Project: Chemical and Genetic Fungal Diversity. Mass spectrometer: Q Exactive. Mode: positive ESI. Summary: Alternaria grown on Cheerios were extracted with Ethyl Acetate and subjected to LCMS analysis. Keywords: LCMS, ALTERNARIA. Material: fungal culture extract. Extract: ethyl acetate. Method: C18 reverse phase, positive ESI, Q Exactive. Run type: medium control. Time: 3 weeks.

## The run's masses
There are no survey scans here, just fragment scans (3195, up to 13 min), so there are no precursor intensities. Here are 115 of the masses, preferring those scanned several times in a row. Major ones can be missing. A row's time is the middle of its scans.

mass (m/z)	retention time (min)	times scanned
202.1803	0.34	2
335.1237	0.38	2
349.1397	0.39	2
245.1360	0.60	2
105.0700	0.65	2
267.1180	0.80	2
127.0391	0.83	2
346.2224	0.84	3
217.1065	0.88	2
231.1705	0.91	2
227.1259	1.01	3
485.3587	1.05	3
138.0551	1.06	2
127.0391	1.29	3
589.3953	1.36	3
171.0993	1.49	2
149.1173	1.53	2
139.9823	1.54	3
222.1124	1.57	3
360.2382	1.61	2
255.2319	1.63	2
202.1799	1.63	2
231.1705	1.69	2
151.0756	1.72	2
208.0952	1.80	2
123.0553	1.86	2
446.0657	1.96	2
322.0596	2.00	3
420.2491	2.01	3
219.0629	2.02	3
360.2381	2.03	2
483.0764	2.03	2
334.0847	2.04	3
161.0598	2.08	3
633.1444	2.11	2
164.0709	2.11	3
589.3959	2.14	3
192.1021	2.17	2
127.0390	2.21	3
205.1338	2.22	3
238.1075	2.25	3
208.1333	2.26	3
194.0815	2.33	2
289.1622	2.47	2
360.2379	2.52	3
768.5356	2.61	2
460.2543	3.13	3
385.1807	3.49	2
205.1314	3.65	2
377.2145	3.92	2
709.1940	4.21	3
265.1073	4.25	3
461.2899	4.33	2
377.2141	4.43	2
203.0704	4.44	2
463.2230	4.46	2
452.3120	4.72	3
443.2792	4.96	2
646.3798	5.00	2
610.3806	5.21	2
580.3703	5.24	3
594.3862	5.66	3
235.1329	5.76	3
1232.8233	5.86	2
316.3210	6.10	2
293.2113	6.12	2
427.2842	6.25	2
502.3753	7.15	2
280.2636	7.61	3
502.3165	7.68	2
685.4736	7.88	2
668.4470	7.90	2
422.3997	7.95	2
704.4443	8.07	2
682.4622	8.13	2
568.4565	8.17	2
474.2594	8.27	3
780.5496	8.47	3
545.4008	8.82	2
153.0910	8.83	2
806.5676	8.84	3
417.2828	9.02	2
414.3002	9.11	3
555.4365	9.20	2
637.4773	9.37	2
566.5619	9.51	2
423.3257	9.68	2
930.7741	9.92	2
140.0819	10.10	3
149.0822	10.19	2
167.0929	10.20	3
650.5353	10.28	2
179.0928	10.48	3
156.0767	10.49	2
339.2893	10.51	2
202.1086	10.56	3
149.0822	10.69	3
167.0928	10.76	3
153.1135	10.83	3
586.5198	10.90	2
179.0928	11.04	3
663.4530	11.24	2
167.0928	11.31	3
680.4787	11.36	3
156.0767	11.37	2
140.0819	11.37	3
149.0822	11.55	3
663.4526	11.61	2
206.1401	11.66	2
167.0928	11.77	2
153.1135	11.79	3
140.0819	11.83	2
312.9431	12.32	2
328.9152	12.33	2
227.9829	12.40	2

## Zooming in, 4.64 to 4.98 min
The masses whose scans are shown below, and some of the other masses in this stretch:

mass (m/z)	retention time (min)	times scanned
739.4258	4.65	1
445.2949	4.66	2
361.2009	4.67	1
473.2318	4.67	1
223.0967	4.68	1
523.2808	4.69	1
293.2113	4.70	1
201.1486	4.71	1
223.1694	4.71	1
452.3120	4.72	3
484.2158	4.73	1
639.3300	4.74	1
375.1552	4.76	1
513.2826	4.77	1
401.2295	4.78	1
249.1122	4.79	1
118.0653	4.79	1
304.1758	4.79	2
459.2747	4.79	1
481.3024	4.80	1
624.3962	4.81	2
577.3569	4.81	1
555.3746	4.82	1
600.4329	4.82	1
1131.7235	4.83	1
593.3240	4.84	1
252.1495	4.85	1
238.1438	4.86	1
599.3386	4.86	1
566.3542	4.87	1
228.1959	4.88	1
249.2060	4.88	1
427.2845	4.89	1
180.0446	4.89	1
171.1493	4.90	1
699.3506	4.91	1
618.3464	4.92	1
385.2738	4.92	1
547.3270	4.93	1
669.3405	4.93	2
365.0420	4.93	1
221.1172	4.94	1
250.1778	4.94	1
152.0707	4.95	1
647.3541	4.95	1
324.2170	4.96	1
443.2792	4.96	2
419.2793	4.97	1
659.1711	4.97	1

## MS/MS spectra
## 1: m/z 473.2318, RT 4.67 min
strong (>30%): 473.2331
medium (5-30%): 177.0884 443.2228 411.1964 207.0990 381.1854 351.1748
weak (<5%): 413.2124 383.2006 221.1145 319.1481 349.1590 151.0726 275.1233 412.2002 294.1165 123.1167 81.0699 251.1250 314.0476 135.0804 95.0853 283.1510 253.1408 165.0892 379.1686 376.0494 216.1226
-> Ion formula probably C17H34N6NaO8+.
Fragment ions: 81.0699 C6H9+; 95.0853 C7H11+; 123.1167 C9H15+; 135.0804 C9H11O+; 275.1233 C11H19N2O6+ (loss of C6H15N4NaO2); 319.1481 C11H24N2NaO7+ (loss of C6H10N4O); 349.1590 C12H26N2NaO8+ (loss of C5H8N4); 381.1854 C14H26N6NaO5+ (loss of C3H8O3); 383.2006 C14H28N6NaO5+ (loss of C3H6O3); 411.1964 C15H28N6NaO6+ (loss of C2H6O2); 413.2124 C15H30N6NaO6+ (loss of C2H4O2); 443.2228 C16H32N6NaO7+ (loss of CH2O); 473.2331 C17H34N6NaO8+ (precursor)

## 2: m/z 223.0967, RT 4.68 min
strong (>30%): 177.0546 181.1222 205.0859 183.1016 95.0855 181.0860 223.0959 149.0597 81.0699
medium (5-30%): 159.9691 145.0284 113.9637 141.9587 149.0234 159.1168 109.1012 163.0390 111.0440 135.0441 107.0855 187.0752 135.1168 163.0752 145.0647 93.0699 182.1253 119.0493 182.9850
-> [M+H]+ of C12H14O4; a weak lead is ethyl (E)-3-(4-hydroxy-3-methoxyphenyl)prop-2-enoate, CCOC(=O)C=Cc1ccc(O)c(OC)c1 or something close to it.
Fragment ions: 81.0699 C6H9+ (loss of C6H6O4); 93.0699 C7H9+ (loss of C5H6O4); 95.0855 C7H11+ (loss of C5H4O4); 107.0855 C8H11+ (loss of C4H4O4); 109.1012 C8H13+ (loss of C4H2O4); 111.0440 C6H7O2+ (loss of C6H8O2); 119.0493 C8H7O+ (loss of C4H8O3); 135.0441 C8H7O2+ (loss of C4H8O2); 135.1168 C10H15+ (loss of C2O4); 145.0284 C9H5O2+; 145.0647 C10H9O+ (loss of C2H6O3); 149.0234 C8H5O3+ (loss of C4H10O); 149.0597 C9H9O2+ (loss of C3H6O2); 163.0390 C9H7O3+ (loss of C3H8O); 163.0752 C10H11O2+ (loss of C2H4O2); 177.0546 C10H9O3+ (loss of C2H6O); 181.0860 C10H13O3+ (loss of C2H2O); 187.0752 C12H11O2+ (loss of 2 H2O); 205.0859 C12H13O3+ (loss of H2O); 223.0959 C12H15O4+ (precursor)
Structure candidates for C12H14O4 [M+H]+, most likely first: ethyl (E)-3-(4-hydroxy-3-methoxyphenyl)prop-2-enoate, CCOC(=O)C=Cc1ccc(O)c(OC)c1, p=8%; 3-(4-ethoxy-3-methoxyphenyl)prop-2-enoic acid, CCOc1ccc(C=CC(=O)O)cc1OC, p=5%; other, p=87%

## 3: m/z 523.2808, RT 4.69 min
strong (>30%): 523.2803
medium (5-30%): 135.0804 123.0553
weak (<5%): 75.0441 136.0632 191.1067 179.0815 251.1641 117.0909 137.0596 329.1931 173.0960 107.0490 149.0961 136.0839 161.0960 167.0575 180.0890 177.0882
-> C30H39N2O6+; most likely C30H39N2O6 as [M]+. No structure assigned. Class: Benzene and substituted derivatives.
Fragment ions: 75.0441 C3H7O2+; 107.0490 C7H7O+; 117.0909 C6H13O2+; 123.0553 C6H7N2O+; 135.0804 C9H11O+; 136.0632 C7H8N2O+•; 137.0596 C8H9O2+; 149.0961 C10H13O+; 173.0960 C12H13O+; 179.0815 C9H11N2O2+; 191.1067 C12H15O2+; 251.1641 C15H23O3+; 523.2803 C30H39N2O6+ (precursor)

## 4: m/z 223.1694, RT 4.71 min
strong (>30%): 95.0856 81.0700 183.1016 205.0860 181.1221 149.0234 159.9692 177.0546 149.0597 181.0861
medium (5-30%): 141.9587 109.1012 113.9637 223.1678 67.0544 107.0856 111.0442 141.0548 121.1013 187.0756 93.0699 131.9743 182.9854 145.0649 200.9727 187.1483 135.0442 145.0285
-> The ion is C14H23O2+. Much of the strong signal is not assigned to this ion.

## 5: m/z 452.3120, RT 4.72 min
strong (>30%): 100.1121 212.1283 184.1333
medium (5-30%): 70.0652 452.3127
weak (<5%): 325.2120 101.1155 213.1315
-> C24H42N3O5+; most likely C24H41N3O5 as [M+H]+. No structure assigned. Class: Peptidomimetics.
Fragment ions: 70.0652 C4H8N+; 100.1121 C6H14N+; 184.1333 C10H18NO2+; 212.1283 C11H18NO3+; 452.3127 C24H42N3O5+ (precursor)

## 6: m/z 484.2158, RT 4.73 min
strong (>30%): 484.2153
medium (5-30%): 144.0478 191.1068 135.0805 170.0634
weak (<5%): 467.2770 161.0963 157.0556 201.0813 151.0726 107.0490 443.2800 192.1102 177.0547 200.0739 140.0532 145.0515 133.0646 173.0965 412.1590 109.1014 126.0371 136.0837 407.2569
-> Small ions: 135.0805 C9H11O+, 107.0490 C7H7O+. Tentative formulas, best first: C27H34NO5S+, score 0.41.

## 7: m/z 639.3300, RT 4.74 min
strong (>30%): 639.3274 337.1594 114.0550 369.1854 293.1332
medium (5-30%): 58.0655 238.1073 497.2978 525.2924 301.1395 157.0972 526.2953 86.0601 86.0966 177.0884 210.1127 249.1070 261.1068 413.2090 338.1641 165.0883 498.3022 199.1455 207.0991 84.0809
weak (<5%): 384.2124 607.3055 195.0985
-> Small ions: 157.0972 C7H13N2O2+, 114.0550 C5H8NO2+, 86.0966 C5H12N+, 86.0601 C4H8NO+, 84.0809 C5H10N+, 58.0655 C3H8N+.

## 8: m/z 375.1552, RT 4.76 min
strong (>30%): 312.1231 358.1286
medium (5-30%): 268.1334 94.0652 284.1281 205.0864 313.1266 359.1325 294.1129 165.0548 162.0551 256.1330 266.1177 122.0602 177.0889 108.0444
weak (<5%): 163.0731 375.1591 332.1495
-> The ion is C19H23N2O6+.
Fragment ions: 94.0652 C6H8N+; 108.0444 C6H6NO+; 122.0602 C7H8NO+; 162.0551 C9H8NO2+; 165.0548 C9H9O3+; 205.0864 C12H13O3+ (loss of C7H10N2O3); 256.1330 C16H18NO2+ (loss of C3H5NO4); 266.1177 C17H16NO2+ (loss of C2H7NO4); 268.1334 C17H18NO2+ (loss of C2H5NO4); 284.1281 C17H18NO3+ (loss of C2H5NO3); 294.1129 C18H16NO3+; 312.1231 C18H18NO4+ (loss of CH5NO2); 358.1286 C19H20NO6+ (loss of NH3); 375.1591 C19H23N2O6+ (precursor)

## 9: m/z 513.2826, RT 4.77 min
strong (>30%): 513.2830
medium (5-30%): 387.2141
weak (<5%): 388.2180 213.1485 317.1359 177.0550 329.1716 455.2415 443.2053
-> C28H42NaO7+; most likely C28H42O7 as [M+Na]+. No structure assigned.
Fragment ions: 177.0550 C10H9O3+; 213.1485 C12H21O3+; 317.1359 C16H22NaO5+ (loss of C12H20O2); 387.2141 C21H32NaO5+ (loss of C7H10O2); 513.2830 C28H42NaO7+ (precursor)

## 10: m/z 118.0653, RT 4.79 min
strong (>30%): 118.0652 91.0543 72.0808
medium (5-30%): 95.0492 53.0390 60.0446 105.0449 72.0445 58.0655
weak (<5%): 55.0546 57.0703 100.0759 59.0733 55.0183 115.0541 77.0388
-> Ion formula probably C8H8N+.

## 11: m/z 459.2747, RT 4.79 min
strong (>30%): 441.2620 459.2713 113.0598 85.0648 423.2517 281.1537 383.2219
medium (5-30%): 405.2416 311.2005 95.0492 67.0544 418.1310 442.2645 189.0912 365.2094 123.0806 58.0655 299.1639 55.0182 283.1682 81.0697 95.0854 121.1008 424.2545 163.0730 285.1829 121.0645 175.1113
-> Small ions: 123.0806 C8H11O+, 121.1008 C9H13+, 121.0645 C8H9O+, 113.0598 C6H9O2+, 95.0854 C7H11+, 95.0492 C6H7O+, 85.0648 C5H9O+, 81.0697 C6H9+, 67.0544 C5H7+, 58.0655 C3H8N+, 55.0182 C3H3O+.

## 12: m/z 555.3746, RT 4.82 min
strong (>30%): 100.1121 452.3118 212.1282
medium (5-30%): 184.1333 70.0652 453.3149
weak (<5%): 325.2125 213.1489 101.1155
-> C28H51N4O7+; most likely C28H50N4O7 as [M+H]+. No structure assigned.
Fragment ions: 70.0652 C4H8N+; 100.1121 C6H14N+; 184.1333 C10H18NO2+; 212.1282 C11H18NO3+; 325.2125 C17H29N2O4+; 452.3118 C24H42N3O5+ (loss of C4H9NO2)

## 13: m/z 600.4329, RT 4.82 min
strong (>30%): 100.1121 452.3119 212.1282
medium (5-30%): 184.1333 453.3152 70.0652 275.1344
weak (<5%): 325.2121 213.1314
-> C30H58N5O7+; most likely C30H54N4O7 as [M+NH4]+. No structure assigned. Class: Carboxylic acids and derivatives.
Fragment ions: 70.0652 C4H8N+; 100.1121 C6H14N+; 184.1333 C10H18NO2+; 212.1282 C11H18NO3+; 275.1344 C10H19N4O5+; 325.2121 C17H29N2O4+; 452.3119 C24H42N3O5+ (loss of C6H16N2O2)

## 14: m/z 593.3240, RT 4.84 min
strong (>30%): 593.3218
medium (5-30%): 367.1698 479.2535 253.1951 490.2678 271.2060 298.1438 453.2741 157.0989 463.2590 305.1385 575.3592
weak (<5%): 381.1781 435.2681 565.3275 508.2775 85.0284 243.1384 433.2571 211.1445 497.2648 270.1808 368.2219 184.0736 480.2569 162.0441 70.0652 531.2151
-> Small ions: 85.0284 C4H5O2+, 70.0652 C4H8N+.

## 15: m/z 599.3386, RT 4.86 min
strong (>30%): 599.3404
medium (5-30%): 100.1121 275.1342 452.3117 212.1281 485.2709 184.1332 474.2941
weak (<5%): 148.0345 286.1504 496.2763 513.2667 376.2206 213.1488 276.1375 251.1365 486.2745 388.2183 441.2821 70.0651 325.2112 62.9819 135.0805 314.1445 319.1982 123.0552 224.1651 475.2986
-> Comes out with scan 12, and together they fit one molecule, C28H50N4O7, as [M+H]+ there and [M+2Na-H]+ here. From this scan alone: Small ions: 100.1121 C6H14N+, 70.0651 C4H8N+.

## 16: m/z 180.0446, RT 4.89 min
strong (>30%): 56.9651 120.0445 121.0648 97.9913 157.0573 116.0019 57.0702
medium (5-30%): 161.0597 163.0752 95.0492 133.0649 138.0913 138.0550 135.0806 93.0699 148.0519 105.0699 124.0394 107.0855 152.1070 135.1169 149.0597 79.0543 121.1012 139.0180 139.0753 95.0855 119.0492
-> Reads as calcium adduct ion (CaC6H10N3O+). A better scan would help confirm this.

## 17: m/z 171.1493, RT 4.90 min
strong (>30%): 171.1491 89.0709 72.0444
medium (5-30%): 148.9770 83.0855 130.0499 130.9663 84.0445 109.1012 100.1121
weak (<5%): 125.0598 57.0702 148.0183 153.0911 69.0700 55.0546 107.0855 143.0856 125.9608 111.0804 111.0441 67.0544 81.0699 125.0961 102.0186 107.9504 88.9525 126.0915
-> Tentatively 3-Cyclohexyl-1,1-dimethylurea, CN(C)C(=O)NC1CCCCC1 (C9H18N2O, [M+H]+).
Fragment ions: 55.0546 C4H7+ (loss of C5H12N2O); 57.0702 C4H9+ (loss of C5H10N2O); 67.0544 C5H7+ (loss of C4H12N2O); 69.0700 C5H9+ (loss of C4H10N2O); 72.0444 C3H6NO+ (loss of C6H13N); 81.0699 C6H9+ (loss of C3H10N2O); 83.0855 C6H11+ (loss of C3H8N2O); 84.0445 C4H6NO+ (loss of C5H13N); 89.0709 C3H9N2O+ (loss of C6H10); 100.1121 C6H14N+ (loss of C3H5NO); 107.0855 C8H11+; 109.1012 C8H13+ (loss of CH6N2O); 111.0804 C7H11O+ (loss of C2H8N2); 125.0961 C8H13O+ (loss of CH6N2); 171.1491 C9H19N2O+ (precursor)
Structure candidates for C9H18N2O [M+H]+, most likely first: 3-Cyclohexyl-1,1-dimethylurea, CN(C)C(=O)NC1CCCCC1, p=52%; other, p=48%

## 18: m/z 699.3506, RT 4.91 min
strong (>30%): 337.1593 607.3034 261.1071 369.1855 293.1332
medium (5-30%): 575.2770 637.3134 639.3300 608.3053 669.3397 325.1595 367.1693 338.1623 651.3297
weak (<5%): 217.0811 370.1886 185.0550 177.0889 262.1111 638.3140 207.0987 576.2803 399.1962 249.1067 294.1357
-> Neutral losses: CH2O to 669.3397, C2H4O2 to 639.3300.

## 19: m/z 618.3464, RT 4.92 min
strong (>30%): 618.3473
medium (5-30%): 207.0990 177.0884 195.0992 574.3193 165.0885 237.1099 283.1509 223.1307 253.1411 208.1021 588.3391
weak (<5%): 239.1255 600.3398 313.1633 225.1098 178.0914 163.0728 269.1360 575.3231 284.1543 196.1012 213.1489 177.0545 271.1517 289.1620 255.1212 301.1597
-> C29H49N5NaO8+; most likely C29H49N5O8 as [M+Na]+. No structure assigned. A better scan would help confirm this.
Fragment ions: 163.0728 C8H12NaO2+; 165.0885 C8H14NaO2+; 177.0545 C10H9O3+; 177.0884 C9H14NaO2+; 195.0992 C9H16NaO3+; 207.0990 C10H16NaO3+; 213.1489 C12H21O3+; 223.1307 C11H20NaO3+; 225.1098 C10H18NaO4+; 237.1099 C11H18NaO4+; 239.1255 C11H20NaO4+; 253.1411 C12H22NaO4+; 269.1360 C12H22NaO5+; 271.1517 C12H24NaO5+; 289.1620 C12H26NaO6+; 574.3193 C27H45N5NaO7+ (loss of C2H4O); 588.3391 C28H47N5NaO7+ (loss of CH2O); 618.3473 C29H49N5NaO8+ (precursor)

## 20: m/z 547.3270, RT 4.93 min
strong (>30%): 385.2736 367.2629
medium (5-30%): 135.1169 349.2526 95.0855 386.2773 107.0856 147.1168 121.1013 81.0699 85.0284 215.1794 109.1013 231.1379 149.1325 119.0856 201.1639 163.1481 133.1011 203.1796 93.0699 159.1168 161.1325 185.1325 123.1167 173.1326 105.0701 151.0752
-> C31H47O8+; most likely C31H46O8 as [M+H]+. No structure assigned.
Fragment ions: 81.0699 C6H9+; 85.0284 C4H5O2+; 93.0699 C7H9+; 95.0855 C7H11+; 105.0701 C8H9+; 107.0856 C8H11+; 109.1013 C8H13+; 119.0856 C9H11+; 121.1013 C9H13+; 123.1167 C9H15+; 133.1011 C10H13+; 135.1169 C10H15+; 147.1168 C11H15+; 149.1325 C11H17+; 151.0752 C9H11O2+; 159.1168 C12H15+; 161.1325 C12H17+; 163.1481 C12H19+; 173.1326 C13H17+; 185.1325 C14H17+; 201.1639 C15H21+; 203.1796 C15H23+; 215.1794 C16H23+; 231.1379 C15H19O2+; 349.2526 C25H33O+ (loss of C6H14O7); 367.2629 C25H35O2+ (loss of C6H12O6); 385.2736 C25H37O3+ (loss of C6H10O5)

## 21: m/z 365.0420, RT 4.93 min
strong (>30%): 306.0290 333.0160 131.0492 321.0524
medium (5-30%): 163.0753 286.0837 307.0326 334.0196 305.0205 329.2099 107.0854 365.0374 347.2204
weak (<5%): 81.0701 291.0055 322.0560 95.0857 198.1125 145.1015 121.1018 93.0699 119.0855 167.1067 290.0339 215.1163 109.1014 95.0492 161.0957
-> C17H14ClO7+; most likely C17H13ClO7 as [M+H]+. No structure assigned.
Fragment ions: 81.0701 C6H9+; 93.0699 C7H9+; 131.0492 C9H7O+; 163.0753 C10H11O2+; 286.0837 C16H14O5+•; 291.0055 C14H8ClO5+ (loss of C3H6O2); 305.0205 C15H10ClO5+ (loss of C2H4O2); 306.0290 C15H11ClO5+•; 321.0524 C16H14ClO5+ (loss of CO2); 333.0160 C16H10ClO6+ (loss of CH4O)
Structure candidates for C17H13ClO7 [M+H]+, most likely first: COC(=O)C1=CC(=O)C=C(OC)C12Oc1c(Cl)c(C)cc(O)c1C2=O, p=9%; COC(=O)C1=CC(=O)C=C(OC)C12Oc1cc(C)c(Cl)c(O)c1C2=O, p=4%; other, p=87%

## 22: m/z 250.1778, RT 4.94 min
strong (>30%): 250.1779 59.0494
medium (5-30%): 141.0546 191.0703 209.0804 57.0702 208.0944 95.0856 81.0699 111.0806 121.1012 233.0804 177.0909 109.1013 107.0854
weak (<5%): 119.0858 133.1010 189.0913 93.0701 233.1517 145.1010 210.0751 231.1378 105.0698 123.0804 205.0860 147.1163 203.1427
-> [M+Na]+ of C13H25NO2; a weak lead is 13-aminotridec-8-enoic acid, NCCCCC=CCCCCCCC(=O)O or something close to it. Class: Fatty Acyls. This ion alone may not settle the call.
Fragment ions: 57.0702 C4H9+ (loss of C9H16NNaO2); 59.0494 C3H7O+ (loss of C10H18NNaO); 81.0699 C6H9+ (loss of C7H16NNaO2); 93.0701 C7H9+; 95.0856 C7H11+ (loss of C6H14NNaO2); 105.0698 C8H9+; 107.0854 C8H11+; 109.1013 C8H13+ (loss of C5H12NNaO2); 111.0806 C7H11O+ (loss of C6H14NNaO); 119.0858 C9H11+; 121.1012 C9H13+; 123.0804 C8H11O+; 133.1010 C10H13+; 145.1010 C11H13+; 147.1163 C11H15+; 233.1517 C13H22NaO2+ (loss of NH3); 250.1779 C13H25NNaO2+ (precursor)

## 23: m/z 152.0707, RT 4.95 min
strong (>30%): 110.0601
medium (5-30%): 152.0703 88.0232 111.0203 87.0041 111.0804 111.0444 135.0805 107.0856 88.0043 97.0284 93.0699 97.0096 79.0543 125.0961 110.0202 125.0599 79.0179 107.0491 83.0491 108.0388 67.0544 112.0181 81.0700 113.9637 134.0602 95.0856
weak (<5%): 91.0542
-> C8H10NO2+; most likely C8H9NO2 as [M+H]+. No structure assigned.
Fragment ions: 67.0544 C5H7+ (loss of C3H3NO2); 79.0179 C5H3O+ (loss of C3H7NO); 79.0543 C6H7+ (loss of C2H3NO2); 81.0700 C6H9+ (loss of C2HNO2); 83.0491 C5H7O+ (loss of C3H3NO); 91.0542 C7H7+ (loss of CH3NO2); 93.0699 C7H9+ (loss of CHNO2); 97.0284 C5H5O2+ (loss of C3H5N); 107.0491 C7H7O+ (loss of CH3NO); 110.0601 C6H8NO+ (loss of C2H2O); 111.0444 C6H7O2+ (loss of C2H3N); 125.0599 C7H9O2+ (loss of HCN); 134.0602 C8H8NO+ (loss of H2O); 152.0703 C8H10NO2+ (precursor)
Structure candidates for C8H9NO2 [M+H]+, most likely first: Acetaminophen, CC(=O)Nc1ccc(O)cc1, p=18%; 3-Acetamidophenol, CC(=O)Nc1cccc(O)c1, p=8%; other, p=74%

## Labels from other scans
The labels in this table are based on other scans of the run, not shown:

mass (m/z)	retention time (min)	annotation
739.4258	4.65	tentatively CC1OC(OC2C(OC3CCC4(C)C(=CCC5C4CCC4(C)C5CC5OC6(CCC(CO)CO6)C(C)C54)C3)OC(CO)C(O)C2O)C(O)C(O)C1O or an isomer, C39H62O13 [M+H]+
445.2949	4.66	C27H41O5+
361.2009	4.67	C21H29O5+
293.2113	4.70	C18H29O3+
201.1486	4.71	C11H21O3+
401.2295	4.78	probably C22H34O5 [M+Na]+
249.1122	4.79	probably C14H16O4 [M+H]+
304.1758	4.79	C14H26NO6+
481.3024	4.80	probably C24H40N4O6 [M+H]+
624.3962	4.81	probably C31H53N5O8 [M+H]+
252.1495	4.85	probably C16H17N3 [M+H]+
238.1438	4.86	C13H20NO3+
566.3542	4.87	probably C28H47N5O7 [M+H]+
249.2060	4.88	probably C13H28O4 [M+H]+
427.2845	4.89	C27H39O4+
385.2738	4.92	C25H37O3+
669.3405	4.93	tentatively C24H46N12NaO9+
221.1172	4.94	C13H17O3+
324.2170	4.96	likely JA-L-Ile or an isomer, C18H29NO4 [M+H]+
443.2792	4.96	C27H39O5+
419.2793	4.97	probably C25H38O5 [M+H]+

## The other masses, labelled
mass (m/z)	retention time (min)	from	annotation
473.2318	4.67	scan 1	tentatively C17H34N6NaO8+
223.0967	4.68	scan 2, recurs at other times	tentatively ethyl (E)-3-(4-hydroxy-3-methoxyphenyl)prop-2-enoate or an isomer, C12H14O4 [M+H]+ (perhaps background, or a peak's tail)
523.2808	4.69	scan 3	probably C30H39N2O6 [M]+
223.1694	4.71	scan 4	probably C14H23O2+ (the spectrum may be mixed)
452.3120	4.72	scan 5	probably C24H41N3O5 [M+H]+
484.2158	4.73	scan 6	unassigned
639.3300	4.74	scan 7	unassigned
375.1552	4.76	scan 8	C19H23N2O6+
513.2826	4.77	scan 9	probably C28H42O7 [M+Na]+
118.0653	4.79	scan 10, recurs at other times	tentatively C8H8N+ (perhaps background, or a peak's tail)
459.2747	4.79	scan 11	unassigned
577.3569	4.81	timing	probably [M+Na]+ of the molecule that gives 555.3746 (C28H50N4O7)
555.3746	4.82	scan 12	probably C28H50N4O7 [M+H]+
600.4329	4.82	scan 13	probably C30H54N4O7 [M+NH4]+
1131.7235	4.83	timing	probably [2M+Na]+ of the molecule that gives 555.3746 (C28H50N4O7)
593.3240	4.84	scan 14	unassigned
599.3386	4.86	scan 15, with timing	probably [M+2Na-H]+ of the molecule that gives 555.3746 (C28H50N4O7)
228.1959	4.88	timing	probably [M+H]+ of the molecule that gives 250.1778 (tentatively 13-aminotridec-8-enoic acid or an isomer)
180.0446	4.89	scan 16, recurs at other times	probably a calcium adduct ion (perhaps background, or a peak's tail)
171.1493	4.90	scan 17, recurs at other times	tentatively 3-Cyclohexyl-1,1-dimethylurea, C9H18N2O [M+H]+ (perhaps background, or a peak's tail)
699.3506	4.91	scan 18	unassigned
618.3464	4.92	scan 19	probably C29H49N5O8 [M+Na]+
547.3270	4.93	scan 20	probably C31H46O8 [M+H]+
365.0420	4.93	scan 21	probably C17H13ClO7 [M+H]+
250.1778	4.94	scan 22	tentatively 13-aminotridec-8-enoic acid or an isomer, C13H25NO2 [M+Na]+
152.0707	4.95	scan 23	probably C8H9NO2 [M+H]+
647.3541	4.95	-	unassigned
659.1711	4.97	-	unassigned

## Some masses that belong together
- At 4.82 min, 4 masses probably come from one molecule, C28H50N4O7: 555.3746 [M+H]+, 577.3569 [M+Na]+, 599.3386 [M+2Na-H]+ and 1131.7235 [2M+Na]+.
- At 4.94 min, 2 masses probably come from one molecule, tentatively 13-aminotridec-8-enoic acid or an isomer (C13H25NO2): 250.1778 [M+Na]+ and 228.1959 [M+H]+.